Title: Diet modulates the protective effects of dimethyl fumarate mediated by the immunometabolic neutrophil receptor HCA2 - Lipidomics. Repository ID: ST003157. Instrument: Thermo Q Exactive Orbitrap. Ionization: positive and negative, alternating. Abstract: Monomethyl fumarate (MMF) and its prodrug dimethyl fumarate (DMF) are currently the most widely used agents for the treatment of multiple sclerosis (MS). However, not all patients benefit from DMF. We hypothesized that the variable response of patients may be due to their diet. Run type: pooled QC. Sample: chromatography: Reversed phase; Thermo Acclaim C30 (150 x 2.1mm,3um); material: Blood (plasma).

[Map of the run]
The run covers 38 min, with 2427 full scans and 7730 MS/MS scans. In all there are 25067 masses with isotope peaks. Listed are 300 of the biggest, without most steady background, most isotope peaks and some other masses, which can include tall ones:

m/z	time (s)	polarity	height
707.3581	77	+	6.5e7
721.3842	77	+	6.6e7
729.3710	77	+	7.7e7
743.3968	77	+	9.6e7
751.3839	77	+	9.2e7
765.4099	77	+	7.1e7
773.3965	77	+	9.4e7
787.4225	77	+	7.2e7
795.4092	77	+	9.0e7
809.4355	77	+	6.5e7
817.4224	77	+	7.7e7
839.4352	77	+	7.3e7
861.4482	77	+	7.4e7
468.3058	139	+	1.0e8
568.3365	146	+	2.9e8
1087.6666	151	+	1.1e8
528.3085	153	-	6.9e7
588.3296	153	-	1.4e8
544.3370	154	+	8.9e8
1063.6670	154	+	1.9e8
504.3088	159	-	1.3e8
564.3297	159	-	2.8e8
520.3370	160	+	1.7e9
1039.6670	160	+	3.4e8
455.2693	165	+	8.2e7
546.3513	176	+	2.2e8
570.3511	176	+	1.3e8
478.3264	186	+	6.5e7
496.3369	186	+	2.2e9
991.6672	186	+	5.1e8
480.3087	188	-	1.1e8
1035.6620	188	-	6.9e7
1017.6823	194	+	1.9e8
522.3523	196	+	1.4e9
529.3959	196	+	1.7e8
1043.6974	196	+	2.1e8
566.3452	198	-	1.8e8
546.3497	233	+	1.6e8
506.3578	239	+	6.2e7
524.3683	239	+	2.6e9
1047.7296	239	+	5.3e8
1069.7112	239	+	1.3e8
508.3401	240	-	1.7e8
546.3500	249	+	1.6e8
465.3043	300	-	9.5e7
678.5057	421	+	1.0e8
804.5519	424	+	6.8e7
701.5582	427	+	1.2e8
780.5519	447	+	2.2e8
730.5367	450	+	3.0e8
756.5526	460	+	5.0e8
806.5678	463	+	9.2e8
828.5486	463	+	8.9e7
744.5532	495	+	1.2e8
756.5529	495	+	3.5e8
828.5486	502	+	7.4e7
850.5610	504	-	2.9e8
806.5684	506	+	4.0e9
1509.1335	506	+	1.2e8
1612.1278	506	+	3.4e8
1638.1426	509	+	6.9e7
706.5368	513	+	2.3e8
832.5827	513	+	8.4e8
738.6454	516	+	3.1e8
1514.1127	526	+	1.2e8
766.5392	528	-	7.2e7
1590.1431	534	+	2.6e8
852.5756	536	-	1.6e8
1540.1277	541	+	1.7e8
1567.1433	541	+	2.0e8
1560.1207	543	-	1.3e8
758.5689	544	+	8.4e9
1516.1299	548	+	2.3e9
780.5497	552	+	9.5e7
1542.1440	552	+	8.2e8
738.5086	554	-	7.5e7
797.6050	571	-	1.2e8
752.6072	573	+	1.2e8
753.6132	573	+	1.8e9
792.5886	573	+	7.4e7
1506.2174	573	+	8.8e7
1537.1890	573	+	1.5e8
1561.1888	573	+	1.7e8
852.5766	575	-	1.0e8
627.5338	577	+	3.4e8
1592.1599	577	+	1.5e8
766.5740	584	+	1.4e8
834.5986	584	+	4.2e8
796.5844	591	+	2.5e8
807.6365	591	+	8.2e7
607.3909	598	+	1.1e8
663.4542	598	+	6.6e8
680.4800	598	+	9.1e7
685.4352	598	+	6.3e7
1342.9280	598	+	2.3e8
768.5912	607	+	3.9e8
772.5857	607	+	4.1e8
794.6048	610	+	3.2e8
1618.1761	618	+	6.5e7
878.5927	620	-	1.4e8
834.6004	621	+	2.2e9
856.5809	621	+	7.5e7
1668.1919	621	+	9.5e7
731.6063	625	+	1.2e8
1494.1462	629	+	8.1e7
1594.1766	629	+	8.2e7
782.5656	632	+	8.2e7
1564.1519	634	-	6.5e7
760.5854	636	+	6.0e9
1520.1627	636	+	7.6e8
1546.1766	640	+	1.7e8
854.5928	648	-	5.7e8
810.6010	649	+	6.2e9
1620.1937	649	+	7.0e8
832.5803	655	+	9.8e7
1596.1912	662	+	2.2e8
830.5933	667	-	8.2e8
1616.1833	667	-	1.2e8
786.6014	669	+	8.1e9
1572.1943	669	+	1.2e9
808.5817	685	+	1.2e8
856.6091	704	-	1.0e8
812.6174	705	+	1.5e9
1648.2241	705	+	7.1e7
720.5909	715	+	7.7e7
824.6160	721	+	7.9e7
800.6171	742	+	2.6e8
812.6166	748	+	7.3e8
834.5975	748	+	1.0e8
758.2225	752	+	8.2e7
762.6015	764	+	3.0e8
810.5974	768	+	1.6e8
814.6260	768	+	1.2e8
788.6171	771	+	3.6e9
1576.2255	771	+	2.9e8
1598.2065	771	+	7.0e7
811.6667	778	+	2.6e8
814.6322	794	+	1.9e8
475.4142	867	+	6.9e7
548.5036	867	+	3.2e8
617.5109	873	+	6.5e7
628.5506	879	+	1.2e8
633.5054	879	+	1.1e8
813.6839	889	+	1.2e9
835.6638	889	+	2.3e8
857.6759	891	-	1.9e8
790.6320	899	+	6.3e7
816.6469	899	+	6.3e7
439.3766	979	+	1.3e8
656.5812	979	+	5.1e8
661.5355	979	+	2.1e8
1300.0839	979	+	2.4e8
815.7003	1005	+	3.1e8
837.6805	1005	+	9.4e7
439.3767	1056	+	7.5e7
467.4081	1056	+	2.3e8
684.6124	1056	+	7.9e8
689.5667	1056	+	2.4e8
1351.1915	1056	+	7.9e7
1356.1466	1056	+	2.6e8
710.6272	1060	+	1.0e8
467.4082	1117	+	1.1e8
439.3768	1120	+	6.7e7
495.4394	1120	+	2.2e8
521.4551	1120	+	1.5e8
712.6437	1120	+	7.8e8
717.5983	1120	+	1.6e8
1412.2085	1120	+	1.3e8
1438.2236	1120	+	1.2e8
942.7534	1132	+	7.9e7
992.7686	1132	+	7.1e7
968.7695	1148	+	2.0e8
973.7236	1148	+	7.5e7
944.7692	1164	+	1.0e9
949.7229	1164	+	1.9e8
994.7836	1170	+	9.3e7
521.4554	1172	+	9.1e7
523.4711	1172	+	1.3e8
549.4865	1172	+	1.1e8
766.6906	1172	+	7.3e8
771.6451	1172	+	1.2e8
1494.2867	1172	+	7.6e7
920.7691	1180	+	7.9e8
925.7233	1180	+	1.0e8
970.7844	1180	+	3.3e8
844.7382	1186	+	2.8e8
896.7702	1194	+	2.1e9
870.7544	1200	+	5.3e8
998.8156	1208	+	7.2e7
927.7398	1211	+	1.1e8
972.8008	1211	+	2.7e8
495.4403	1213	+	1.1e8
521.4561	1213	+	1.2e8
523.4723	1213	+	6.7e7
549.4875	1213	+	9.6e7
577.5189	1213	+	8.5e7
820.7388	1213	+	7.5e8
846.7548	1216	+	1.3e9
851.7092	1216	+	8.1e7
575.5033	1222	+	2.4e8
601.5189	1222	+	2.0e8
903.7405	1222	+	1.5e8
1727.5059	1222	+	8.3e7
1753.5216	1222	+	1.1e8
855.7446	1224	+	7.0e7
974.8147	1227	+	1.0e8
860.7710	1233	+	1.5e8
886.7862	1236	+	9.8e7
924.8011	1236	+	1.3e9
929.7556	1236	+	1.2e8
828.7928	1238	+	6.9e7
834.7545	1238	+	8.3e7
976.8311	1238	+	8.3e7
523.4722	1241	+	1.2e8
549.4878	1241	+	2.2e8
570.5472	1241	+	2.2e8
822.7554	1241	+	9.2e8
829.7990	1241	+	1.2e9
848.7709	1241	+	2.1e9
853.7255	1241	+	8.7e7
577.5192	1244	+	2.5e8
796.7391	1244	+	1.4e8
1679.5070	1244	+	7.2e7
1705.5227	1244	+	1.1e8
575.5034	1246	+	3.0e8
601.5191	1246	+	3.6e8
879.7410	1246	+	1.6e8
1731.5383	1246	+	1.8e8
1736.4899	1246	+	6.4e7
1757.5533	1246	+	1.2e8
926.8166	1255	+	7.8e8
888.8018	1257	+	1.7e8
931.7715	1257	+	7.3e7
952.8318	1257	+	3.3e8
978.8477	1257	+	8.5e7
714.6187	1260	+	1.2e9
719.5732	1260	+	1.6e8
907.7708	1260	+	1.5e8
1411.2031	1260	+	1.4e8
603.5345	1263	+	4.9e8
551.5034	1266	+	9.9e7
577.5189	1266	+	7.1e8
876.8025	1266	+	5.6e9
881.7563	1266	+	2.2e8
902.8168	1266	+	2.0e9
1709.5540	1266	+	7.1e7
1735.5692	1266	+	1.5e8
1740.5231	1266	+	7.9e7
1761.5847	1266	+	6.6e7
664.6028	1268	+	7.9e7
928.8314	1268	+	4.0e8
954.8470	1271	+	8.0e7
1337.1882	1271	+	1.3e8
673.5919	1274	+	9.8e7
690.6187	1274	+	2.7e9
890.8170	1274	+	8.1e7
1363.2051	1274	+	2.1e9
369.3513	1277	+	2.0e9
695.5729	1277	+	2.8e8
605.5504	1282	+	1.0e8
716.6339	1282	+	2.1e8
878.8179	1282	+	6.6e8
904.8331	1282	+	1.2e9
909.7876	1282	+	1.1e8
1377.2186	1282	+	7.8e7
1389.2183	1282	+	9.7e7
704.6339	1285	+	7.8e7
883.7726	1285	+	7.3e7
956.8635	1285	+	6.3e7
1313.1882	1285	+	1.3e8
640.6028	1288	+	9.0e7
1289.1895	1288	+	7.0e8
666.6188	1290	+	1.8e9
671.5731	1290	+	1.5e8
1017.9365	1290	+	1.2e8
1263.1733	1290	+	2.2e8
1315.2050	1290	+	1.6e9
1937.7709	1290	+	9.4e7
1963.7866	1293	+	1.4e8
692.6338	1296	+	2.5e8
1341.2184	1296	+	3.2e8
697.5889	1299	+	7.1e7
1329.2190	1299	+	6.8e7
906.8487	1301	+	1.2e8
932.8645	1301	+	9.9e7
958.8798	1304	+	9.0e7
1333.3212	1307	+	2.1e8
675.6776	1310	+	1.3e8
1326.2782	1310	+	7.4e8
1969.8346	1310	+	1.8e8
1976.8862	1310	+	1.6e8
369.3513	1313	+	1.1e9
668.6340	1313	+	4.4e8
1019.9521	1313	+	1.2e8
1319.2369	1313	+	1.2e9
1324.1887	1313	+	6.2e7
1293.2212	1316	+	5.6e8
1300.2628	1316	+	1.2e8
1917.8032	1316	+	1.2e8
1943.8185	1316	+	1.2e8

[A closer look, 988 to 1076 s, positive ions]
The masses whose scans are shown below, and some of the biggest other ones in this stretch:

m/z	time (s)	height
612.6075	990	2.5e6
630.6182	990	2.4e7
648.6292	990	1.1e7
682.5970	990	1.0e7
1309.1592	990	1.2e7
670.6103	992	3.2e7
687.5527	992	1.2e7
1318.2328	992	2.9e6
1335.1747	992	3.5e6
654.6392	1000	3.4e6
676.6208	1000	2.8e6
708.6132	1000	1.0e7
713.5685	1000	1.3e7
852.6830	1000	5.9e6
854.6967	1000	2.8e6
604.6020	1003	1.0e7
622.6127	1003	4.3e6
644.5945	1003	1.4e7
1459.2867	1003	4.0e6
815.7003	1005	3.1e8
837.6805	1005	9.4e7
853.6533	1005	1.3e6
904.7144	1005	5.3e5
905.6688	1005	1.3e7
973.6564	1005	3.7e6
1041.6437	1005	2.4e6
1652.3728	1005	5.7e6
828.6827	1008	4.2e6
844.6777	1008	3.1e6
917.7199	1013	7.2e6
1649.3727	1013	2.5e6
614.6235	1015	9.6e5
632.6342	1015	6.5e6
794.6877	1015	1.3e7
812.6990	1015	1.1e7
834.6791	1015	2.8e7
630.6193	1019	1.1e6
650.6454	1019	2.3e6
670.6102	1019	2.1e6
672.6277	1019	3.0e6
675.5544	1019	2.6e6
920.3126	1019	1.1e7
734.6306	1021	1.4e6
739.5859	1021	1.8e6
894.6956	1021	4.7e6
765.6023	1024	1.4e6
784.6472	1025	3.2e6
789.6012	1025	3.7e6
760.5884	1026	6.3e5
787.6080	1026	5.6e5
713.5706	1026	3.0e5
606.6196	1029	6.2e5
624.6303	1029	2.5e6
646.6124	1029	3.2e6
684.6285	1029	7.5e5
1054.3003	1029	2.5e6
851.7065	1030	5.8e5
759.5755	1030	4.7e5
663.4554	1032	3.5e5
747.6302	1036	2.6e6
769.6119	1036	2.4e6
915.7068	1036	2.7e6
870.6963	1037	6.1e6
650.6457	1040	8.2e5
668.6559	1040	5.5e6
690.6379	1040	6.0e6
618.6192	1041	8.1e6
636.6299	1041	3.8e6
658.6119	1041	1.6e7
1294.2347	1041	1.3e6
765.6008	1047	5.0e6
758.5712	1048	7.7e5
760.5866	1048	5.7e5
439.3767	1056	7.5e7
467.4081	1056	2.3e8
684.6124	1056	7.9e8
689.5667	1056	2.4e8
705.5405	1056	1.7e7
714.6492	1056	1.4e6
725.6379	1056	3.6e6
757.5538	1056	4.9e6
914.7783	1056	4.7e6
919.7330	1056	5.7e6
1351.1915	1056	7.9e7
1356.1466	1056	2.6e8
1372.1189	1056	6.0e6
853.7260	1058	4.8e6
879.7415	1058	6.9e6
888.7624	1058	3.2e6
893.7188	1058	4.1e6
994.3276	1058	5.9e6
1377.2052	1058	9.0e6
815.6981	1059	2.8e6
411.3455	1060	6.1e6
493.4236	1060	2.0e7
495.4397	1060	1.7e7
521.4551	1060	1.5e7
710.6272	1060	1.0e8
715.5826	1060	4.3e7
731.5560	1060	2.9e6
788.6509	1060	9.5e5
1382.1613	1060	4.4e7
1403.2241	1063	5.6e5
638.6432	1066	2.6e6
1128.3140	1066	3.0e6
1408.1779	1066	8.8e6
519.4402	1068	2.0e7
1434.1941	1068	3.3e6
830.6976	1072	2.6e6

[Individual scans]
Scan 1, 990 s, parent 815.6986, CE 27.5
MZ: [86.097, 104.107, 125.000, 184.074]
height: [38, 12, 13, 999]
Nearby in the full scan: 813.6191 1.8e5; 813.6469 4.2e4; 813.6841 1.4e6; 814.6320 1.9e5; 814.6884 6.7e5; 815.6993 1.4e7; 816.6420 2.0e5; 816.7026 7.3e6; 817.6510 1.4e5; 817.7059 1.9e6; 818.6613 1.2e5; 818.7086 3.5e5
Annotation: Lipid SM 42:1;O2 (C47H95N2O6P, [M+H]+); chains and positions are not fixed. (p = 0.92).
Peak assignments:
184.074 C5H15NO4P+

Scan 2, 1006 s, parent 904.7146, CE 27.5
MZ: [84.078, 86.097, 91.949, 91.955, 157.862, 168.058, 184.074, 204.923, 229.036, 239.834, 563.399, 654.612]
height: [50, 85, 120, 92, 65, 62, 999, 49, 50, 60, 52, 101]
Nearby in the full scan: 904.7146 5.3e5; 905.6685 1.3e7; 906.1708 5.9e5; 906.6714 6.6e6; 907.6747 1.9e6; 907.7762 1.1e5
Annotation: C54H99NO7P+; most likely C54H98NO7P as [M+H]+. No structure assigned. (p = 0.86). Class: Glycerophospholipids.
Peak assignments:
86.097 C5H12N+
184.074 C5H15NO4P+

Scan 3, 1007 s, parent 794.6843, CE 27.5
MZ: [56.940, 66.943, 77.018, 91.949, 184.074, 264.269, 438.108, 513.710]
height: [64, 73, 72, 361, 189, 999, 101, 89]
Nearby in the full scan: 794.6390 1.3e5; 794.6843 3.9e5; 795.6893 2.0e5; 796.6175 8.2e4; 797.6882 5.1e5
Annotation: A weak lead: HexCer 42:1;O2, C48H93NO8, [M+H-H2O]+. (p = 0.61).
Peak assignments:
264.269 C18H34N+

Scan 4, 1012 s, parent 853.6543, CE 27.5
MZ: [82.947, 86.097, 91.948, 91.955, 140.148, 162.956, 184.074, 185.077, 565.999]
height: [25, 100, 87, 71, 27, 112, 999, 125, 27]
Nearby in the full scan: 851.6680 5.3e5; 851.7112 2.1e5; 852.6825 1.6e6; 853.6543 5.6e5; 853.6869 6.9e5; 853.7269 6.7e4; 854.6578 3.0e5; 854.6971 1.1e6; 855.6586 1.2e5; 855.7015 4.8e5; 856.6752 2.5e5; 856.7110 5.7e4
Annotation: This mass peaks at the same time as that of scan 1, and together they fit one molecule, C47H95N2O6P, as [M+H]+ there and [M+K]+ here. Probably SM 42:1;O2, C47H95N2O6P, as [M+K]+. Another ion of the same compound would help confirm this. (p = 0.81) The spectrum may be mixed.
Peak assignments:
86.097 C5H12N+
162.956 C2H5KO4P+

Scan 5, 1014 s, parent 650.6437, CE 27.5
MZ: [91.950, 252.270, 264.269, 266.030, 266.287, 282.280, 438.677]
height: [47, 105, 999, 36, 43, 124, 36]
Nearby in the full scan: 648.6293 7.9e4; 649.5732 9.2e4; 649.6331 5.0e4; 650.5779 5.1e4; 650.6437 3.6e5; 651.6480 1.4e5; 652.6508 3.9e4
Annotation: Level 3: Cer 18:1;O2/24:0 | C42H83NO3 | [M+H]+.
Peak assignments:
252.270 C17H34N+
264.269 C18H34N+
266.287 C18H36N+
282.280 C18H36NO+

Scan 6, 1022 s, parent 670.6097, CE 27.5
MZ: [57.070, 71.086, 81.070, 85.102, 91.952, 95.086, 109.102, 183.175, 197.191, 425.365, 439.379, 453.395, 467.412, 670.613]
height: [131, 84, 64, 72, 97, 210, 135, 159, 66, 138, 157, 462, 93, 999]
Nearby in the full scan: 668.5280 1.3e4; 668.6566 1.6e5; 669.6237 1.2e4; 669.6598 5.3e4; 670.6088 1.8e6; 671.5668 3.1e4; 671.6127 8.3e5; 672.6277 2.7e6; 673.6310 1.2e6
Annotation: A weak lead: Cer 42:2;O2, C42H81NO3, [M+Na]+. Another ion of the same compound would help confirm this. (p = 0.65).
Peak assignments:
57.070 C4H9+
71.086 C5H11+
81.070 C6H9+
85.102 C6H13+
95.086 C7H11+
109.102 C8H13+
183.175 C12H23O+
197.191 C13H25O+
670.613 C42H81NNaO3+ (precursor)

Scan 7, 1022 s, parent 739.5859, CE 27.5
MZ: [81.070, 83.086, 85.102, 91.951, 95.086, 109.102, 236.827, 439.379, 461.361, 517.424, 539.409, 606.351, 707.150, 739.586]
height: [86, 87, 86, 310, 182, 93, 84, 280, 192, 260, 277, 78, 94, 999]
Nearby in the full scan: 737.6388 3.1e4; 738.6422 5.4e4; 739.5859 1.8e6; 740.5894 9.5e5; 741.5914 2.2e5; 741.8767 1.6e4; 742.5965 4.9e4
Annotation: Composition C45H80NaO6+; not identified further. (p = 0.97).
Peak assignments:
81.070 C6H9+
83.086 C6H11+
85.102 C6H13+
95.086 C7H11+
109.102 C8H13+
539.409 C33H56NaO4+
739.586 C45H80NaO6+ (precursor)

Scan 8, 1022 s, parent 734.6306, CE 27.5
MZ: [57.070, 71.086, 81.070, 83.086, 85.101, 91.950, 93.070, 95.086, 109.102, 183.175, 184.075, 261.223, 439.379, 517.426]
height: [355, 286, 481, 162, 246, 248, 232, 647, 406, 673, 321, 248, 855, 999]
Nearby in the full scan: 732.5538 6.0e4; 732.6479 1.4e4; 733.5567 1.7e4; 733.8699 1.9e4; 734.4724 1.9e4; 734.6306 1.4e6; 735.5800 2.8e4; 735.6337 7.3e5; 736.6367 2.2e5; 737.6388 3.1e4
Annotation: [M+NH4]+ of TG 42:3, C45H80O6 (rule-based lipid annotation).
Peak assignments:
57.070 C4H9+
71.086 C5H11+
81.070 C6H9+
83.086 C6H11+
85.101 C6H13+
93.070 C7H9+
95.086 C7H11+
109.102 C8H13+
183.175 C12H23O+
261.223 C18H29O+
439.379 C27H51O4+
517.426 C33H57O4+

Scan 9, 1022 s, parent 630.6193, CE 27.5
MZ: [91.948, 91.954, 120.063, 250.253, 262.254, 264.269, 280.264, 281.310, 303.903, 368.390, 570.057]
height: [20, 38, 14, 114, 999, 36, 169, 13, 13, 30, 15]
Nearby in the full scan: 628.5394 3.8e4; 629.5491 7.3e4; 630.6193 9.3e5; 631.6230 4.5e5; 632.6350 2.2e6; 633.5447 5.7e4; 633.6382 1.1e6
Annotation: A weak lead: Cer 42:2;O2, C42H81NO3, [M+H-H2O]+. (p = 0.64).
Peak assignments:
250.253 C17H32N+
262.254 C18H32N+
280.264 C18H34NO+

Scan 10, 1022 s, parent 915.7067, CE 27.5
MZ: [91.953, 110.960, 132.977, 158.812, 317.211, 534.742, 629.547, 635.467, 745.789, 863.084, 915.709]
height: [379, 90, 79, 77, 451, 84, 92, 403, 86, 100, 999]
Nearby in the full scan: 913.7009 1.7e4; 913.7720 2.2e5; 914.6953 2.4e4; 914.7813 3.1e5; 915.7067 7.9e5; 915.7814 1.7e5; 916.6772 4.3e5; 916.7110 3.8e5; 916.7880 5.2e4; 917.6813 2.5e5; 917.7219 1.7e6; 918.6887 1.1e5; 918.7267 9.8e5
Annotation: Ion formula probably C57H96NaO7+.
Peak assignments:
132.977 C3HO6+
915.709 C57H96NaO7+ (precursor)

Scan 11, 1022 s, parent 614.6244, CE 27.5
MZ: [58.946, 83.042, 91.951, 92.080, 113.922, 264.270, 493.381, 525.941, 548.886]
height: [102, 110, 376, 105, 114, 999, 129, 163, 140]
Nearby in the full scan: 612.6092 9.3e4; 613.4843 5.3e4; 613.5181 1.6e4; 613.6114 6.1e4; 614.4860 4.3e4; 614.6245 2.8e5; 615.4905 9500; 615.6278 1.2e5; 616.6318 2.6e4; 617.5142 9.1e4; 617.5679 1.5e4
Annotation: Ion formula probably C42H80NO+. A better scan would help confirm this. Much of the strong signal is not assigned to this ion.

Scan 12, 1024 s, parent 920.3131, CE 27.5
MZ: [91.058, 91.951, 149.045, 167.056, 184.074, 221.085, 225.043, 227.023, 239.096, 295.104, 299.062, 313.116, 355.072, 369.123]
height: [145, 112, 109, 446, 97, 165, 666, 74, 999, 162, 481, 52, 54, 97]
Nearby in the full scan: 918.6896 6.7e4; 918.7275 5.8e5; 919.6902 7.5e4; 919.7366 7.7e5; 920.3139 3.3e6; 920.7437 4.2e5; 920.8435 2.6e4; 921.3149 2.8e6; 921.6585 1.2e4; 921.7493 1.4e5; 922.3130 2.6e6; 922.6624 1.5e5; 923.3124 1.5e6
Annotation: Likely siloxane background ion. (p = 0.95)

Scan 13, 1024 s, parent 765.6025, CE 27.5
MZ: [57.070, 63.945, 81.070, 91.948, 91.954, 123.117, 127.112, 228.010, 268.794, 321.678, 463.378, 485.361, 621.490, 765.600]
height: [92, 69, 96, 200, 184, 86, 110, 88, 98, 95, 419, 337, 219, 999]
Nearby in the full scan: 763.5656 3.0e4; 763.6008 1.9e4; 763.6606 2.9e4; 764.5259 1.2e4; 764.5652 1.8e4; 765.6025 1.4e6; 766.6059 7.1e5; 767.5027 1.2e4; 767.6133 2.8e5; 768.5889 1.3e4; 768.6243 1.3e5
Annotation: Ion formula probably C49H81O6+.
Peak assignments:
57.070 C4H9+
81.070 C6H9+
123.117 C9H15+
127.112 C8H15O+
463.378 C29H51O4+
485.361 C31H49O4+
621.490 C41H65O4+
765.600 C49H81O6+ (precursor)

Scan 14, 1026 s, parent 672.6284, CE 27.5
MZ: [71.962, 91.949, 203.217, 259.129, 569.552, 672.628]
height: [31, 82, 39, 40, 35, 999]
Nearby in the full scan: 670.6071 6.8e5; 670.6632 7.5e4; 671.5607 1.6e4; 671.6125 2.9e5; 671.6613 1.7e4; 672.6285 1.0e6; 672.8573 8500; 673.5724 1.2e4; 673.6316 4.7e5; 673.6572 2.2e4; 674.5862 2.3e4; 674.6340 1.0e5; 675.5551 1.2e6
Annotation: Elutes with scan 5, and the two masses fit one molecule, C42H83NO3, as [M+H]+ there and [M+Na]+ here. From this scan alone: Likely inorganic or metal-containing ion. (p = 0.65)

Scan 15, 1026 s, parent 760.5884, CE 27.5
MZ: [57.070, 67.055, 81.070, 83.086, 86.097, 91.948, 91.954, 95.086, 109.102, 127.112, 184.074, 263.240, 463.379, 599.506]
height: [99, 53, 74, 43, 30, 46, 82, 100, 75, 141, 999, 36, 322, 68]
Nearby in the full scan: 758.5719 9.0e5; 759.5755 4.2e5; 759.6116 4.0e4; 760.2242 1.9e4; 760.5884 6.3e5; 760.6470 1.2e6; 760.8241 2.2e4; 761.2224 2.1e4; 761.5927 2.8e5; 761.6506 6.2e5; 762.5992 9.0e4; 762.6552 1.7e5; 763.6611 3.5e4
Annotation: C42H83NO8P+; most likely C42H82NO8P as [M+H]+. No structure assigned. A better scan would help confirm this. (p = 0.88) The spectrum may be mixed.
Peak assignments:
57.070 C4H9+
67.055 C5H7+
81.070 C6H9+
83.086 C6H11+
95.086 C7H11+
109.102 C8H13+
127.112 C8H15O+
184.074 C5H15NO4P+
463.379 C29H51O4+
599.506 C39H67O4+

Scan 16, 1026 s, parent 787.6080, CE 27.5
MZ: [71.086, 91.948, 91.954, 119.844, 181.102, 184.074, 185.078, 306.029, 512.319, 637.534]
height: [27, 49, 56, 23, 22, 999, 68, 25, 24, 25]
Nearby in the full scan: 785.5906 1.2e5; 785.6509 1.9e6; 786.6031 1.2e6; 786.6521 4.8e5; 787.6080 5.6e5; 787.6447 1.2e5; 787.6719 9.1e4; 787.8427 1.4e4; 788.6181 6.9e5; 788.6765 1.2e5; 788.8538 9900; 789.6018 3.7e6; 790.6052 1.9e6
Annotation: Composition C44H85NO8P+; not identified further. The selected precursor is its M+1 isotope peak. (p = 0.93)

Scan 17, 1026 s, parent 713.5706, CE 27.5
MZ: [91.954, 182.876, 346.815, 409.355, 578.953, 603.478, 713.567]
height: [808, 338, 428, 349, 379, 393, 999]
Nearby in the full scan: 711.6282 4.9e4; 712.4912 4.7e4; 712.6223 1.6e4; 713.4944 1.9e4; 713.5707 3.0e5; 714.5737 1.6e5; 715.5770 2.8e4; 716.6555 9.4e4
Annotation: Composition C43H78NaO6+; not identified further. Another ion of the same compound would help confirm this. Much of the strong signal is not assigned to this ion.

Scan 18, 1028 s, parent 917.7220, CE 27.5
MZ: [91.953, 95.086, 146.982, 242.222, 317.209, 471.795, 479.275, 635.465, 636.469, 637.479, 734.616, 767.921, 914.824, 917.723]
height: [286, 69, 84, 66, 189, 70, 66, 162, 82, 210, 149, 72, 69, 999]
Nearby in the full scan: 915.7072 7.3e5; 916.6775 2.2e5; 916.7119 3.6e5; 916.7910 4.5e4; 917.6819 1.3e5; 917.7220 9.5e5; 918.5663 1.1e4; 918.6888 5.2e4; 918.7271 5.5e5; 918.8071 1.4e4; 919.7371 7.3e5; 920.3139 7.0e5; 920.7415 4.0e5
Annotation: Ion formula probably C57H98NaO7+. A better scan would help confirm this.

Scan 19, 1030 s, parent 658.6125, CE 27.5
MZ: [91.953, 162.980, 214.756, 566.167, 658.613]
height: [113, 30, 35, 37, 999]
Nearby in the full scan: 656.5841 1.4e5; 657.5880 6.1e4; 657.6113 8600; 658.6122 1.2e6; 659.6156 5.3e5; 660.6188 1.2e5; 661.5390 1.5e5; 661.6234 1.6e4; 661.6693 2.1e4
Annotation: Likely inorganic or metal-containing ion. (p = 0.65)

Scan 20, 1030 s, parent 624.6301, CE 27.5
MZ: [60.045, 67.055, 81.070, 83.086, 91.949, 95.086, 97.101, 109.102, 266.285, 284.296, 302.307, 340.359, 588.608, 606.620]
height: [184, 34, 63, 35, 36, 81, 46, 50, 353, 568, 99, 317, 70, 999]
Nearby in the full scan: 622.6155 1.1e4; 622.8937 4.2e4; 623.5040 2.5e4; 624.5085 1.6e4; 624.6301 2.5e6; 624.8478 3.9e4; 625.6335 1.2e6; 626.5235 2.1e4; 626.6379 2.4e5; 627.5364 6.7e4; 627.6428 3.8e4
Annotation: [M+H]+ of Cer 40:0;O2, C40H81NO3; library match, given at the level the spectrum supports.
Peak assignments:
95.086 C7H11+
97.101 C7H13+
109.102 C8H13+
266.285 C18H36N+
284.296 C18H38NO+
302.307 C18H40NO2+
340.359 C22H46NO+
588.608 C40H78NO+
606.620 C40H80NO2+

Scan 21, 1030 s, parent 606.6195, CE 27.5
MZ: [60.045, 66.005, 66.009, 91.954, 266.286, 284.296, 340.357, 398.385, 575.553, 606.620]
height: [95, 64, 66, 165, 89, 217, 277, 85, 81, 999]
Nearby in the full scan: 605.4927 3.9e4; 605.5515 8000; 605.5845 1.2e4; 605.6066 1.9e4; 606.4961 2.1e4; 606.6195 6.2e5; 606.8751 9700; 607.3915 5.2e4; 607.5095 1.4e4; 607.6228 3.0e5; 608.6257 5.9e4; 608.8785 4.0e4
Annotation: Appears at about the same time as scan 20, and together they fit one molecule, C40H81NO3, as [M+H]+ there and [M+H-H2O]+ here. A weak lead: Cer 40:0;O2, C40H81NO3, [M+H-H2O]+. (p = 0.51).
Peak assignments:
60.045 C2H6NO+
266.286 C18H36N+
284.296 C18H38NO+
340.357 C22H46NO+
606.620 C40H80NO2+ (precursor)

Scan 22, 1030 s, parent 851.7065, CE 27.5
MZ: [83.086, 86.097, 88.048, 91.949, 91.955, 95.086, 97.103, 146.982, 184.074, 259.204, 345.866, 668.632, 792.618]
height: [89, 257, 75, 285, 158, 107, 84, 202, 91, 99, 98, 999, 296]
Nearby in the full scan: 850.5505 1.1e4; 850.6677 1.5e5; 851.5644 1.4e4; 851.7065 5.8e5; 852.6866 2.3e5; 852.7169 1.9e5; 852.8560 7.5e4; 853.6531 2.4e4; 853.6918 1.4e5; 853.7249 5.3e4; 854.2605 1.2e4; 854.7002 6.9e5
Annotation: Small ions: 97.103 C7H13+, 95.086 C7H11+, 86.097 C5H12N+, 83.086 C6H11+. Formula: undetermined. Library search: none.

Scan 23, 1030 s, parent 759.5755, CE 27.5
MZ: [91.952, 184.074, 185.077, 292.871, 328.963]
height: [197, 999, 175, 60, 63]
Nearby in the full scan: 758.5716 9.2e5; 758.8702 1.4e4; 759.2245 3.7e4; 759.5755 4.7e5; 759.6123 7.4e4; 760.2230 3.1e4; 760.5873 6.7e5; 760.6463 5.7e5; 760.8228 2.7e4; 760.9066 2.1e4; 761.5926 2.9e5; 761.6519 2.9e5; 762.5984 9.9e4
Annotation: A weak lead: PC 34:2, C42H80NO8P, [M+H]+. The selected precursor is its M+1 isotope peak. (p = 0.70)

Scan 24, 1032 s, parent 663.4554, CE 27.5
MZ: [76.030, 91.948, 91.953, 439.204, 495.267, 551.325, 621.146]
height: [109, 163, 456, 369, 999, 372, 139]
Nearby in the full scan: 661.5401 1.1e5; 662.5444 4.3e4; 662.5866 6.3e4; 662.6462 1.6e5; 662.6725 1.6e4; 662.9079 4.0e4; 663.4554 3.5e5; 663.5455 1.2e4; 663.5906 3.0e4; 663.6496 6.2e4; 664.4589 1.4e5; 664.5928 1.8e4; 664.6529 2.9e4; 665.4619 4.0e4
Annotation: [M+H]+ of C42H63O4P, probably Tris(2,4-di-tert-butylphenyl)phosphate, CC(C)(C)c1ccc(OP(=O)(Oc2ccc(C(C)(C)C)cc2C(C)(C)C)Oc2ccc(C(C)(C)C)cc2C(C)(C)C)c(C(C)(C)C)c1. A better scan would help confirm this. (p = 0.74).
Peak assignments:
439.204 C26H32O4P+
495.267 C30H40O4P+
Chance of each structure for C42H63O4P [M+H]+:
0.74 Tris(2,4-di-tert-butylphenyl)phosphate, CC(C)(C)c1ccc(OP(=O)(Oc2ccc(C(C)(C)C)cc2C(C)(C)C)Oc2ccc(C(C)(C)C)cc2C(C)(C)C)c(C(C)(C)C)c1
0.04 tris(3,5-ditert-butylphenyl) phosphate, CC(C)(C)c1cc(OP(=O)(Oc2cc(C(C)(C)C)cc(C(C)(C)C)c2)Oc2cc(C(C)(C)C)cc(C(C)(C)C)c2)cc(C(C)(C)C)c1
0.22 none of these

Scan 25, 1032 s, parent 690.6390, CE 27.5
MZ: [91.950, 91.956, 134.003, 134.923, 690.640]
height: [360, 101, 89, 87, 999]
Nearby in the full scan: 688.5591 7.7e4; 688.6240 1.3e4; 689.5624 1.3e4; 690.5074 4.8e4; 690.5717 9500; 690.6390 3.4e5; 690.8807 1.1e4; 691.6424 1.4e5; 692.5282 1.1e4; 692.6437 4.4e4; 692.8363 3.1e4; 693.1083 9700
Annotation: Likely inorganic or metal-containing ion. (p = 0.65)

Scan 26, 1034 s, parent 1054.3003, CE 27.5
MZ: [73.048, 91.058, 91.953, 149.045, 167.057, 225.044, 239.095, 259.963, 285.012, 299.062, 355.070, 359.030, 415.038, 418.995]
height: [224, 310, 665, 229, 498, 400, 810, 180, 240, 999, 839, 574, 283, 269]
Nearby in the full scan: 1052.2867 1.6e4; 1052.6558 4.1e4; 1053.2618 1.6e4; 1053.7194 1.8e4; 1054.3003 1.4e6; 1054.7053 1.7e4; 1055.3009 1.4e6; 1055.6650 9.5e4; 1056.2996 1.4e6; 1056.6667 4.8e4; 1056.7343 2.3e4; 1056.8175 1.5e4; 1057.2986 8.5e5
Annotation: Likely siloxane background ion. (p = 0.95)

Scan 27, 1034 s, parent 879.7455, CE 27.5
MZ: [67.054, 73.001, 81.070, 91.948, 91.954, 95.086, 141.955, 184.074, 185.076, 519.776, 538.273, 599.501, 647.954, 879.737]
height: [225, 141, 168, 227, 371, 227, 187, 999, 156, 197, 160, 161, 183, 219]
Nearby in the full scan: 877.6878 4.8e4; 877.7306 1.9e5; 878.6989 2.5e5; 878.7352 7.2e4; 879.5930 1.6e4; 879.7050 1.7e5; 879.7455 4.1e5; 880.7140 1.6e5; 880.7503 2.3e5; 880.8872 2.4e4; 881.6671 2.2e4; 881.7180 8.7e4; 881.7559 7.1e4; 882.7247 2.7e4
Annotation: Small ions: 95.086 C7H11+, 81.070 C6H9+, 67.054 C5H7+. Formula: undetermined. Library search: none.

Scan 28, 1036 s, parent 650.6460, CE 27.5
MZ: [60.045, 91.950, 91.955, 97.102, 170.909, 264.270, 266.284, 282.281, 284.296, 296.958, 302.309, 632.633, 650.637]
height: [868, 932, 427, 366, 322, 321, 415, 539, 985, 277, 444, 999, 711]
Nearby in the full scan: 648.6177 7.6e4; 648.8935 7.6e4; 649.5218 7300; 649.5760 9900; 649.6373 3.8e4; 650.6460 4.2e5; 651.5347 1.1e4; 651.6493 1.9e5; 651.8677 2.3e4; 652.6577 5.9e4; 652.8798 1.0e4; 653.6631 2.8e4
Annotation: The fragments point to ceramide: Cer 18:1;O2/24:0, C42H83NO3, [M+H]+.
Peak assignments:
60.045 C2H6NO+
97.102 C7H13+
264.270 C18H34N+
266.284 C18H36N+
282.281 C18H36NO+
284.296 C18H38NO+
302.309 C18H40NO2+
632.633 C42H82NO2+

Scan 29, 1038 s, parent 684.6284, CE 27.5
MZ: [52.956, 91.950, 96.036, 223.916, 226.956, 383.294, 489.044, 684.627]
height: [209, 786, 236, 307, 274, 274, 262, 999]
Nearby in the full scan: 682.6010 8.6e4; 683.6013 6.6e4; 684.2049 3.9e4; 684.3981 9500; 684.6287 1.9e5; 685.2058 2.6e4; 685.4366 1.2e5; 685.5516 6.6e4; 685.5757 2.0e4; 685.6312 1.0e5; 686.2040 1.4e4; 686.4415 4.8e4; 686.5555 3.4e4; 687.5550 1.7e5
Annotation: Likely inorganic or metal-containing ion. (p = 0.65)

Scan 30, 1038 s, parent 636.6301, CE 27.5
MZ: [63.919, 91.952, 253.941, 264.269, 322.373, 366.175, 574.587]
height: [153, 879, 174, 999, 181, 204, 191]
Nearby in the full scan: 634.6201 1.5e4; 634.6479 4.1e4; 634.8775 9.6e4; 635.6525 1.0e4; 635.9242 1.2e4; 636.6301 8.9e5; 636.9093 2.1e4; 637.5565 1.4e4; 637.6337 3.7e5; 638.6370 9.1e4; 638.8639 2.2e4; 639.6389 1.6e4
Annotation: A weak lead: Cer 41:1;O2, C41H81NO3, [M+H]+. Much of the strong signal is not assigned to this ion.

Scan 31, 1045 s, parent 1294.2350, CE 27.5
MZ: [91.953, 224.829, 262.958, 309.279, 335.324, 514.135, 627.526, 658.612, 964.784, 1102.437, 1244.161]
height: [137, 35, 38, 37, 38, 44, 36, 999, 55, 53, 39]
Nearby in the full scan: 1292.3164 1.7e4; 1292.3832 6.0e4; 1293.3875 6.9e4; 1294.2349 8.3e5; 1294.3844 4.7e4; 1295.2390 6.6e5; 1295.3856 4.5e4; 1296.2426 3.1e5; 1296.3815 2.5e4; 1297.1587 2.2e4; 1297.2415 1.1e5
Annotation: Elutes with scan 30, and together they fit one molecule, C41H81NO3, as [M+H]+ there and [2M+Na]+ here. So this ion is probably C82H162N2NaO6+.

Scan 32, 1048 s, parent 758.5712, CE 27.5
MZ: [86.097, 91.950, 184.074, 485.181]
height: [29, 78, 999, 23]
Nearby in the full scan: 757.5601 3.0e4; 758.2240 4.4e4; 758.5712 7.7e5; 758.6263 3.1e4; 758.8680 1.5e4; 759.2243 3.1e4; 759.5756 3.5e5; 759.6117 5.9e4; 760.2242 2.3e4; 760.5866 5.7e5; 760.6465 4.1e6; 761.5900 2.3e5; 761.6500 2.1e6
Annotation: C42H81NO8P+; most likely C42H80NO8P as [M+H]+. No structure assigned. (p = 0.74).
Peak assignments:
184.074 C5H15NO4P+

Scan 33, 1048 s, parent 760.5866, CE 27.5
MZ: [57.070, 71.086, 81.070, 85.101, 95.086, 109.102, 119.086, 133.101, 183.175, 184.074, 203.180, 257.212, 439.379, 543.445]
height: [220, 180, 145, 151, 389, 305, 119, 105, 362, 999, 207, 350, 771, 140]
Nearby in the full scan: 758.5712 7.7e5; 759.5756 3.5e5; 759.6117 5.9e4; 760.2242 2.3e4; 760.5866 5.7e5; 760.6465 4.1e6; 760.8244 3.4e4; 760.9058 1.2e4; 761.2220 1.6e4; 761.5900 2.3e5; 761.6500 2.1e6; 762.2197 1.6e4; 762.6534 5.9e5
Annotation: Ion formula probably C42H83NO8P+. (p = 0.58) The spectrum may be mixed.
Peak assignments:
57.070 C4H9+
71.086 C5H11+
81.070 C6H9+
85.101 C6H13+
95.086 C7H11+
109.102 C8H13+
119.086 C9H11+
133.101 C10H13+
183.175 C12H23O+
184.074 C5H15NO4P+
203.180 C15H23+
257.212 C15H29O3+
439.379 C27H51O4+

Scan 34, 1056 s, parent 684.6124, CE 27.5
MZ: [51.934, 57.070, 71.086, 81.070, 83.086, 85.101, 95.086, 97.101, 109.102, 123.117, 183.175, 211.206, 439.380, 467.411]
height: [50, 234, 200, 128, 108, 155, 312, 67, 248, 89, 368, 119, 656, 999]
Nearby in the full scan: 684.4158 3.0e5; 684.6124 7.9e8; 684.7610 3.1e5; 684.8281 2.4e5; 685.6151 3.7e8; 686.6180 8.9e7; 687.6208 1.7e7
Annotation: [M+NH4]+ of TG 38:0, C41H78O6 (rule-based lipid annotation).
Peak assignments:
57.070 C4H9+
71.086 C5H11+
81.070 C6H9+
83.086 C6H11+
85.101 C6H13+
95.086 C7H11+
97.101 C7H13+
109.102 C8H13+
123.117 C9H15+
183.175 C12H23O+
211.206 C14H27O+
439.380 C27H51O4+
467.411 C29H55O4+

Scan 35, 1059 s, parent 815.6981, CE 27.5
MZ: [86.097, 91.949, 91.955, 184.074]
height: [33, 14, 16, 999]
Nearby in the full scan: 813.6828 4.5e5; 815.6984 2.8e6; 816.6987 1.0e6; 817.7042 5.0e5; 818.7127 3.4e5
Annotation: C47H96N2O6P+; most likely C47H95N2O6P as [M+H]+. No structure assigned. (p = 0.88).
Peak assignments:
184.074 C5H15NO4P+

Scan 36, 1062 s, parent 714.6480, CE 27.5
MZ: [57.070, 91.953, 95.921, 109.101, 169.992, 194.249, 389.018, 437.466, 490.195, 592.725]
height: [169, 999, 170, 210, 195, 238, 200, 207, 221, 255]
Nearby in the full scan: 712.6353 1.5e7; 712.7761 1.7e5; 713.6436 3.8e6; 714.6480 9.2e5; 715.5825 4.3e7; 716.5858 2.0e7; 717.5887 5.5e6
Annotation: Small ions: 109.101 C8H13+, 57.070 C4H9+. Formula: undetermined. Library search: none.

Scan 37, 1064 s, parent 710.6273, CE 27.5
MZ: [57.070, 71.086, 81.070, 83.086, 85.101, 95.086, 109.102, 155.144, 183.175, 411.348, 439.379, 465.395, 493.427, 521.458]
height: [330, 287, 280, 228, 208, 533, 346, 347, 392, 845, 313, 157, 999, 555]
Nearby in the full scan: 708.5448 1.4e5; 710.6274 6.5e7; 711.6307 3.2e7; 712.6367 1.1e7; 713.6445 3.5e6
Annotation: [M+NH4]+ of TG 40:1, C43H80O6 (rule-based lipid annotation).
Peak assignments:
57.070 C4H9+
71.086 C5H11+
81.070 C6H9+
83.086 C6H11+
85.101 C6H13+
95.086 C7H11+
109.102 C8H13+
155.144 C10H19O+
183.175 C12H23O+
411.348 C25H47O4+
439.379 C27H51O4+
465.395 C29H53O4+
493.427 C31H57O4+
521.458 C33H61O4+

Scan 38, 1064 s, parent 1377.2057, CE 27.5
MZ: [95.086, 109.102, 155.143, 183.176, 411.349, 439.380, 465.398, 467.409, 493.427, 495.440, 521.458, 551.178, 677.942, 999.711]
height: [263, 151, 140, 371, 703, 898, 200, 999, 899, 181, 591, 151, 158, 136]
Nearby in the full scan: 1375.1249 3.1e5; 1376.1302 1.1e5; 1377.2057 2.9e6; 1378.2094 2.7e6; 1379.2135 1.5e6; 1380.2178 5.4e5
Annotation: Small ions: 109.102 C8H13+, 95.086 C7H11+. Formula: undetermined. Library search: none.

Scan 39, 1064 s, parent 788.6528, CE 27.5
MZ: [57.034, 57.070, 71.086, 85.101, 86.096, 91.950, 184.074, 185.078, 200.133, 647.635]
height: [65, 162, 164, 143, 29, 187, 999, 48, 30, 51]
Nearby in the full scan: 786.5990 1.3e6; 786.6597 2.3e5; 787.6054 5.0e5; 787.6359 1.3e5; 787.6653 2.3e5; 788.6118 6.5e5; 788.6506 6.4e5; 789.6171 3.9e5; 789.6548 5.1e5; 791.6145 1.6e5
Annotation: Composition C45H91NO7P+; not identified further. A better scan would help confirm this. (p = 0.91) The spectrum may be mixed.
Peak assignments:
57.034 C3H5O+
57.070 C4H9+
71.086 C5H11+
85.101 C6H13+
184.074 C5H15NO4P+
647.635 C43H83O3+

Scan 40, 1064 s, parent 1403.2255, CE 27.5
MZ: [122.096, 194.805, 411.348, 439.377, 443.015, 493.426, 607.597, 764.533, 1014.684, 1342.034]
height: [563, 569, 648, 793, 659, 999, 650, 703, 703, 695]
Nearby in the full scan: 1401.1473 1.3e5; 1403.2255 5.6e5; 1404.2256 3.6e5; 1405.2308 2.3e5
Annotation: Elutes with scan 37, and together they fit one molecule, C43H80O6, as [M+NH4]+ there and [2M+NH4]+ here. So this ion is probably C86H164NO12+.

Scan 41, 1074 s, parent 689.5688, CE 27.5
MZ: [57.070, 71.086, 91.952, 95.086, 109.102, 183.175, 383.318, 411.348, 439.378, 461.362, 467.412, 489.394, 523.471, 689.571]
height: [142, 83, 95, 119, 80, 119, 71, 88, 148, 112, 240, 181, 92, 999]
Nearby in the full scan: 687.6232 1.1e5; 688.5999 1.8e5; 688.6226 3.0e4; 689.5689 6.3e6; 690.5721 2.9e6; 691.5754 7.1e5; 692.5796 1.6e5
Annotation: This mass peaks at the same time as that of scan 34, and together they fit one molecule, C41H78O6, as [M+NH4]+ there and [M+Na]+ here. That would make the ion C41H78NaO6+.
Peak assignments:
57.070 C4H9+
71.086 C5H11+
95.086 C7H11+
109.102 C8H13+
183.175 C12H23O+
383.318 C23H43O4+
461.362 C27H50NaO4+
489.394 C29H54NaO4+
689.571 C41H78NaO6+ (precursor)

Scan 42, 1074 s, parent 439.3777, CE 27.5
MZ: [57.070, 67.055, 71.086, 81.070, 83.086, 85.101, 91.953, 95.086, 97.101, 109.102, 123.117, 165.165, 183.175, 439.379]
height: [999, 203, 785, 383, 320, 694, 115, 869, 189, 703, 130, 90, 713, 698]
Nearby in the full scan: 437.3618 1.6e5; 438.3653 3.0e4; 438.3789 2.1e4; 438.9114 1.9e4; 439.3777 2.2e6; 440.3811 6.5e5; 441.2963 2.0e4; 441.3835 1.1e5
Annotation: Composition C27H51O4+; not identified further. (p = 0.98). Class: Glycerolipids. May be an in-source fragment.
Peak assignments:
57.070 C4H9+
67.055 C5H7+
71.086 C5H11+
81.070 C6H9+
83.086 C6H11+
85.101 C6H13+
95.086 C7H11+
97.101 C7H13+
109.102 C8H13+
123.117 C9H15+
165.165 C12H21+
183.175 C12H23O+
439.379 C27H51O4+ (precursor)

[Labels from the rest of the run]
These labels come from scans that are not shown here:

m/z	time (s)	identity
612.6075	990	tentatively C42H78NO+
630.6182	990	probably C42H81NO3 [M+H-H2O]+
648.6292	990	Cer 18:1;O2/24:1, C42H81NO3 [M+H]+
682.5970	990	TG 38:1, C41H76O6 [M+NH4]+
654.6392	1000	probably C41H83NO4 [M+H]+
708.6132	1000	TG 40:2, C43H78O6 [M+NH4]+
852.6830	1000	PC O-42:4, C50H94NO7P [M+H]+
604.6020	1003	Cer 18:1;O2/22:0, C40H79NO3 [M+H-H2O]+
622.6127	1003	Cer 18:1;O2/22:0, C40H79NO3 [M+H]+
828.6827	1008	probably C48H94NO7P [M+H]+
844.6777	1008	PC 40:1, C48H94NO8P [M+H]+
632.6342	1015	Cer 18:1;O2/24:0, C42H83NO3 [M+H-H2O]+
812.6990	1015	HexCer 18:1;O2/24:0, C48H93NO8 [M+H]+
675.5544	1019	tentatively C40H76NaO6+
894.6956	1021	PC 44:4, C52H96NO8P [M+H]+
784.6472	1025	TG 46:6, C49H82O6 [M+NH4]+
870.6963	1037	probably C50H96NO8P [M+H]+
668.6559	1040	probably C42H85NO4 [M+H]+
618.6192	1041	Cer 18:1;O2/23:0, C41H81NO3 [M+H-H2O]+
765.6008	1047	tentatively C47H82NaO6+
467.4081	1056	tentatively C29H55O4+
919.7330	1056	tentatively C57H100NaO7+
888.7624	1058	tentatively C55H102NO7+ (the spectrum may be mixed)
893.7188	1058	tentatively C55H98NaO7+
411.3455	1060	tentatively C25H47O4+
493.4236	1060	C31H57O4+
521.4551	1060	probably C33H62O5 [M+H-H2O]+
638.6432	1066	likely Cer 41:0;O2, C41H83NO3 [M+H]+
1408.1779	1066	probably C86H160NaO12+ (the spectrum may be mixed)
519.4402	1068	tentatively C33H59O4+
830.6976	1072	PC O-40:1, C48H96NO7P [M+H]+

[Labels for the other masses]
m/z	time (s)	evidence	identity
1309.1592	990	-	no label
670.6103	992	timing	probably [M+Na]+ of the molecule that gives 648.6292 (Cer 18:1;O2/24:1)
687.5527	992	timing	probably [M+Na]+ of the molecule that gives 682.5970 (TG 38:1)
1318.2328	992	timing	probably [2M+Na]+ of the molecule that gives 648.6292 (Cer 18:1;O2/24:1)
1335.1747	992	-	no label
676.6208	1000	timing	probably [M+Na]+ of the molecule that gives 654.6392 (C41H83NO4)
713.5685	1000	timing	probably [M+Na]+ of the molecule that gives 708.6132 (TG 40:2)
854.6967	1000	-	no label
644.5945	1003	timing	probably [M+Na]+ of the molecule that gives 622.6127 (Cer 18:1;O2/22:0)
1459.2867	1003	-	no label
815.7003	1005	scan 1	SM 42:1;O2, C47H95N2O6P [M+H]+
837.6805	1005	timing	probably [M+Na]+ of the molecule that gives 815.7003 (SM 42:1;O2)
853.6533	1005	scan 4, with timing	probably [M+K]+ of the molecule that gives 815.7003 (SM 42:1;O2)
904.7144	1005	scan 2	probably C54H98NO7P [M+H]+
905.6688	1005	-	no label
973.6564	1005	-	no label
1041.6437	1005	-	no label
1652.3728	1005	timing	probably [2M+Na]+ of the molecule that gives 815.7003 (SM 42:1;O2)
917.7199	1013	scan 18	tentatively C57H98NaO7+
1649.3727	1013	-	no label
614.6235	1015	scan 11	tentatively C42H80NO+ (the spectrum may be mixed)
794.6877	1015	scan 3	tentatively HexCer 42:1;O2, C48H93NO8 [M+H-H2O]+
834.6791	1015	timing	probably [M+Na]+ of the molecule that gives 812.6990 (HexCer 18:1;O2/24:0)
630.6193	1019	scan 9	tentatively Cer 42:2;O2, C42H81NO3 [M+H-H2O]+
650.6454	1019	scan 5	Cer 18:1;O2/24:0, C42H83NO3 [M+H]+
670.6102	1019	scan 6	tentatively Cer 42:2;O2, C42H81NO3 [M+Na]+
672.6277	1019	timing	probably [M+Na]+ of the molecule that gives 650.6454 (Cer 18:1;O2/24:0)
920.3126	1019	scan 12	probably a siloxane background ion
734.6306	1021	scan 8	TG 42:3, C45H80O6 [M+NH4]+
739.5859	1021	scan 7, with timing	probably [M+Na]+ of the molecule that gives 734.6306 (TG 42:3)
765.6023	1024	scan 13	tentatively C49H81O6+
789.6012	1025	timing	probably [M+Na]+ of the molecule that gives 784.6472 (TG 46:6)
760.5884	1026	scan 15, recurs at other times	probably C42H82NO8P [M+H]+ (the spectrum may be mixed) (perhaps background, or a peak's tail)
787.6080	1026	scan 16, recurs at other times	perhaps an isotope peak of C44H85NO8P+ (perhaps background, or a peak's tail)
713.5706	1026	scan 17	probably C43H78NaO6+ (the spectrum may be mixed)
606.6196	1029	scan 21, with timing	probably [M+H-H2O]+ of the molecule that gives 624.6303 (putatively Cer 40:0;O2)
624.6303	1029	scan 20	putatively Cer 40:0;O2, C40H81NO3 [M+H]+
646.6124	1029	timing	probably [M+Na]+ of the molecule that gives 624.6303 (putatively Cer 40:0;O2)
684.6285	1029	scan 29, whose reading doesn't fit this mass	no label
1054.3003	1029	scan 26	probably a siloxane background ion
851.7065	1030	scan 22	no label
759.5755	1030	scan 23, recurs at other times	perhaps an isotope peak of C42H81NO8P+ (perhaps background, or a peak's tail)
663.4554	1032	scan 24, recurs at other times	likely Tris(2,4-di-tert-butylphenyl)phosphate, C42H63O4P [M+H]+, usually a lab contaminant (perhaps background, or a peak's tail)
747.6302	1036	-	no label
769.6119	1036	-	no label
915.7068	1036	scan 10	tentatively C57H96NaO7+
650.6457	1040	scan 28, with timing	Cer 18:1;O2/24:0, C42H83NO3 [M+H]+, though it may just be [M+H-H2O]+ of the molecule that gives 668.6559 (C42H85NO4)
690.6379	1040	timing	probably [M+Na]+ of the molecule that gives 668.6559 (C42H85NO4)
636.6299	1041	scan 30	tentatively Cer 41:1;O2, C41H81NO3 [M+H]+ (the spectrum may be mixed)
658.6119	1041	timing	probably [M+Na]+ of the molecule that gives 636.6299 (tentatively Cer 41:1;O2)
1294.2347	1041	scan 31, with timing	probably [2M+Na]+ of the molecule that gives 618.6192 (Cer 18:1;O2/23:0)
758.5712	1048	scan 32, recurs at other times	probably C42H80NO8P [M+H]+ (perhaps background, or a peak's tail)
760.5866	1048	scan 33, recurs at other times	tentatively C42H83NO8P+ (the spectrum may be mixed) (perhaps background, or a peak's tail)
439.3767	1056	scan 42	C27H51O4+
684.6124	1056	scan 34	TG 38:0, C41H78O6 [M+NH4]+
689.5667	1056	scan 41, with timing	probably [M+Na]+ of the molecule that gives 684.6124 (TG 38:0)
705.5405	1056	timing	probably [M+K]+ of the molecule that gives 684.6124 (TG 38:0)
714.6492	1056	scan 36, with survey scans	probably an isotope peak of 710.6272
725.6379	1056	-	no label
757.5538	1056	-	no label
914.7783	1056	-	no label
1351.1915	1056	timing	probably [2M+NH4]+ of the molecule that gives 684.6124 (TG 38:0)
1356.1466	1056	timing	probably [2M+Na]+ of the molecule that gives 684.6124 (TG 38:0)
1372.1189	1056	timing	probably [2M+K]+ of the molecule that gives 684.6124 (TG 38:0)
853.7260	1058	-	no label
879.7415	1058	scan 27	no label
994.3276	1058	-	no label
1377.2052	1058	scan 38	no label
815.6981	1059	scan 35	probably C47H95N2O6P [M+H]+
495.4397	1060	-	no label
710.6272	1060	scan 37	TG 40:1, C43H80O6 [M+NH4]+
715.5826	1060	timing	probably [M+Na]+ of the molecule that gives 710.6272 (TG 40:1)
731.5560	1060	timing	probably [M+K]+ of the molecule that gives 710.6272 (TG 40:1)
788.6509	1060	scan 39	probably C45H91NO7P+ (the spectrum may be mixed)
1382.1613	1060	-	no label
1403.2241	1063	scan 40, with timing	probably [2M+NH4]+ of the molecule that gives 710.6272 (TG 40:1)
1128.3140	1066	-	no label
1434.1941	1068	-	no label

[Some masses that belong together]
- At 990 s, 3 masses probably come from one molecule, Cer 18:1;O2/24:1 (C42H81NO3): 648.6292 [M+H]+, 670.6103 [M+Na]+ and 1318.2328 [2M+Na]+.
- At 990 s, 2 masses probably come from one molecule, TG 38:1 (C41H76O6): 682.5970 [M+NH4]+ and 687.5527 [M+Na]+.
- At 1000 s, 2 masses probably come from one molecule, TG 40:2 (C43H78O6): 708.6132 [M+NH4]+ and 713.5685 [M+Na]+.
- At 1000 s, 2 masses probably come from one molecule, C41H83NO4: 654.6392 [M+H]+ and 676.6208 [M+Na]+.
- At 1003 s, 2 masses probably come from one molecule, Cer 18:1;O2/22:0 (C40H79NO3): 622.6127 [M+H]+ and 644.5945 [M+Na]+.
- At 1005 s, 4 masses probably come from one molecule, SM 42:1;O2 (C47H95N2O6P): 815.7003 [M+H]+, 837.6805 [M+Na]+, 853.6533 [M+K]+ and 1652.3728 [2M+Na]+.
- At 1015 s, 2 masses probably come from one molecule, HexCer 18:1;O2/24:0 (C48H93NO8): 812.6990 [M+H]+ and 834.6791 [M+Na]+.
- At 1019 s, 2 masses probably come from one molecule, Cer 18:1;O2/24:0 (C42H83NO3): 650.6454 [M+H]+ and 672.6277 [M+Na]+.
- At 1021 s, 2 masses probably come from one molecule, TG 42:3 (C45H80O6): 734.6306 [M+NH4]+ and 739.5859 [M+Na]+.
- At 1025 s, 2 masses probably come from one molecule, TG 46:6 (C49H82O6): 784.6472 [M+NH4]+ and 789.6012 [M+Na]+.
- At 1029 s, 3 masses probably come from one molecule, putatively Cer 40:0;O2 (C40H81NO3): 624.6303 [M+H]+, 646.6124 [M+Na]+ and 606.6196 [M+H-H2O]+.
- At 1040 s, 2 masses probably come from one molecule, C42H85NO4: 668.6559 [M+H]+ and 690.6379 [M+Na]+.
- At 1041 s, 2 masses probably come from one molecule, Cer 18:1;O2/23:0 (C41H81NO3): 618.6192 [M+H-H2O]+ and 1294.2347 [2M+Na]+.
- At 1041 s, 2 masses probably come from one molecule, tentatively Cer 41:1;O2 (C41H81NO3): 636.6299 [M+H]+ and 658.6119 [M+Na]+.
- At 1056 s, 6 masses probably come from one molecule, TG 38:0 (C41H78O6): 684.6124 [M+NH4]+, 689.5667 [M+Na]+, 705.5405 [M+K]+, 1356.1466 [2M+Na]+, 1351.1915 [2M+NH4]+ and 1372.1189 [2M+K]+.
- At 1060 s, 4 masses probably come from one molecule, TG 40:1 (C43H80O6): 710.6272 [M+NH4]+, 715.5826 [M+Na]+, 731.5560 [M+K]+ and 1403.2241 [2M+NH4]+.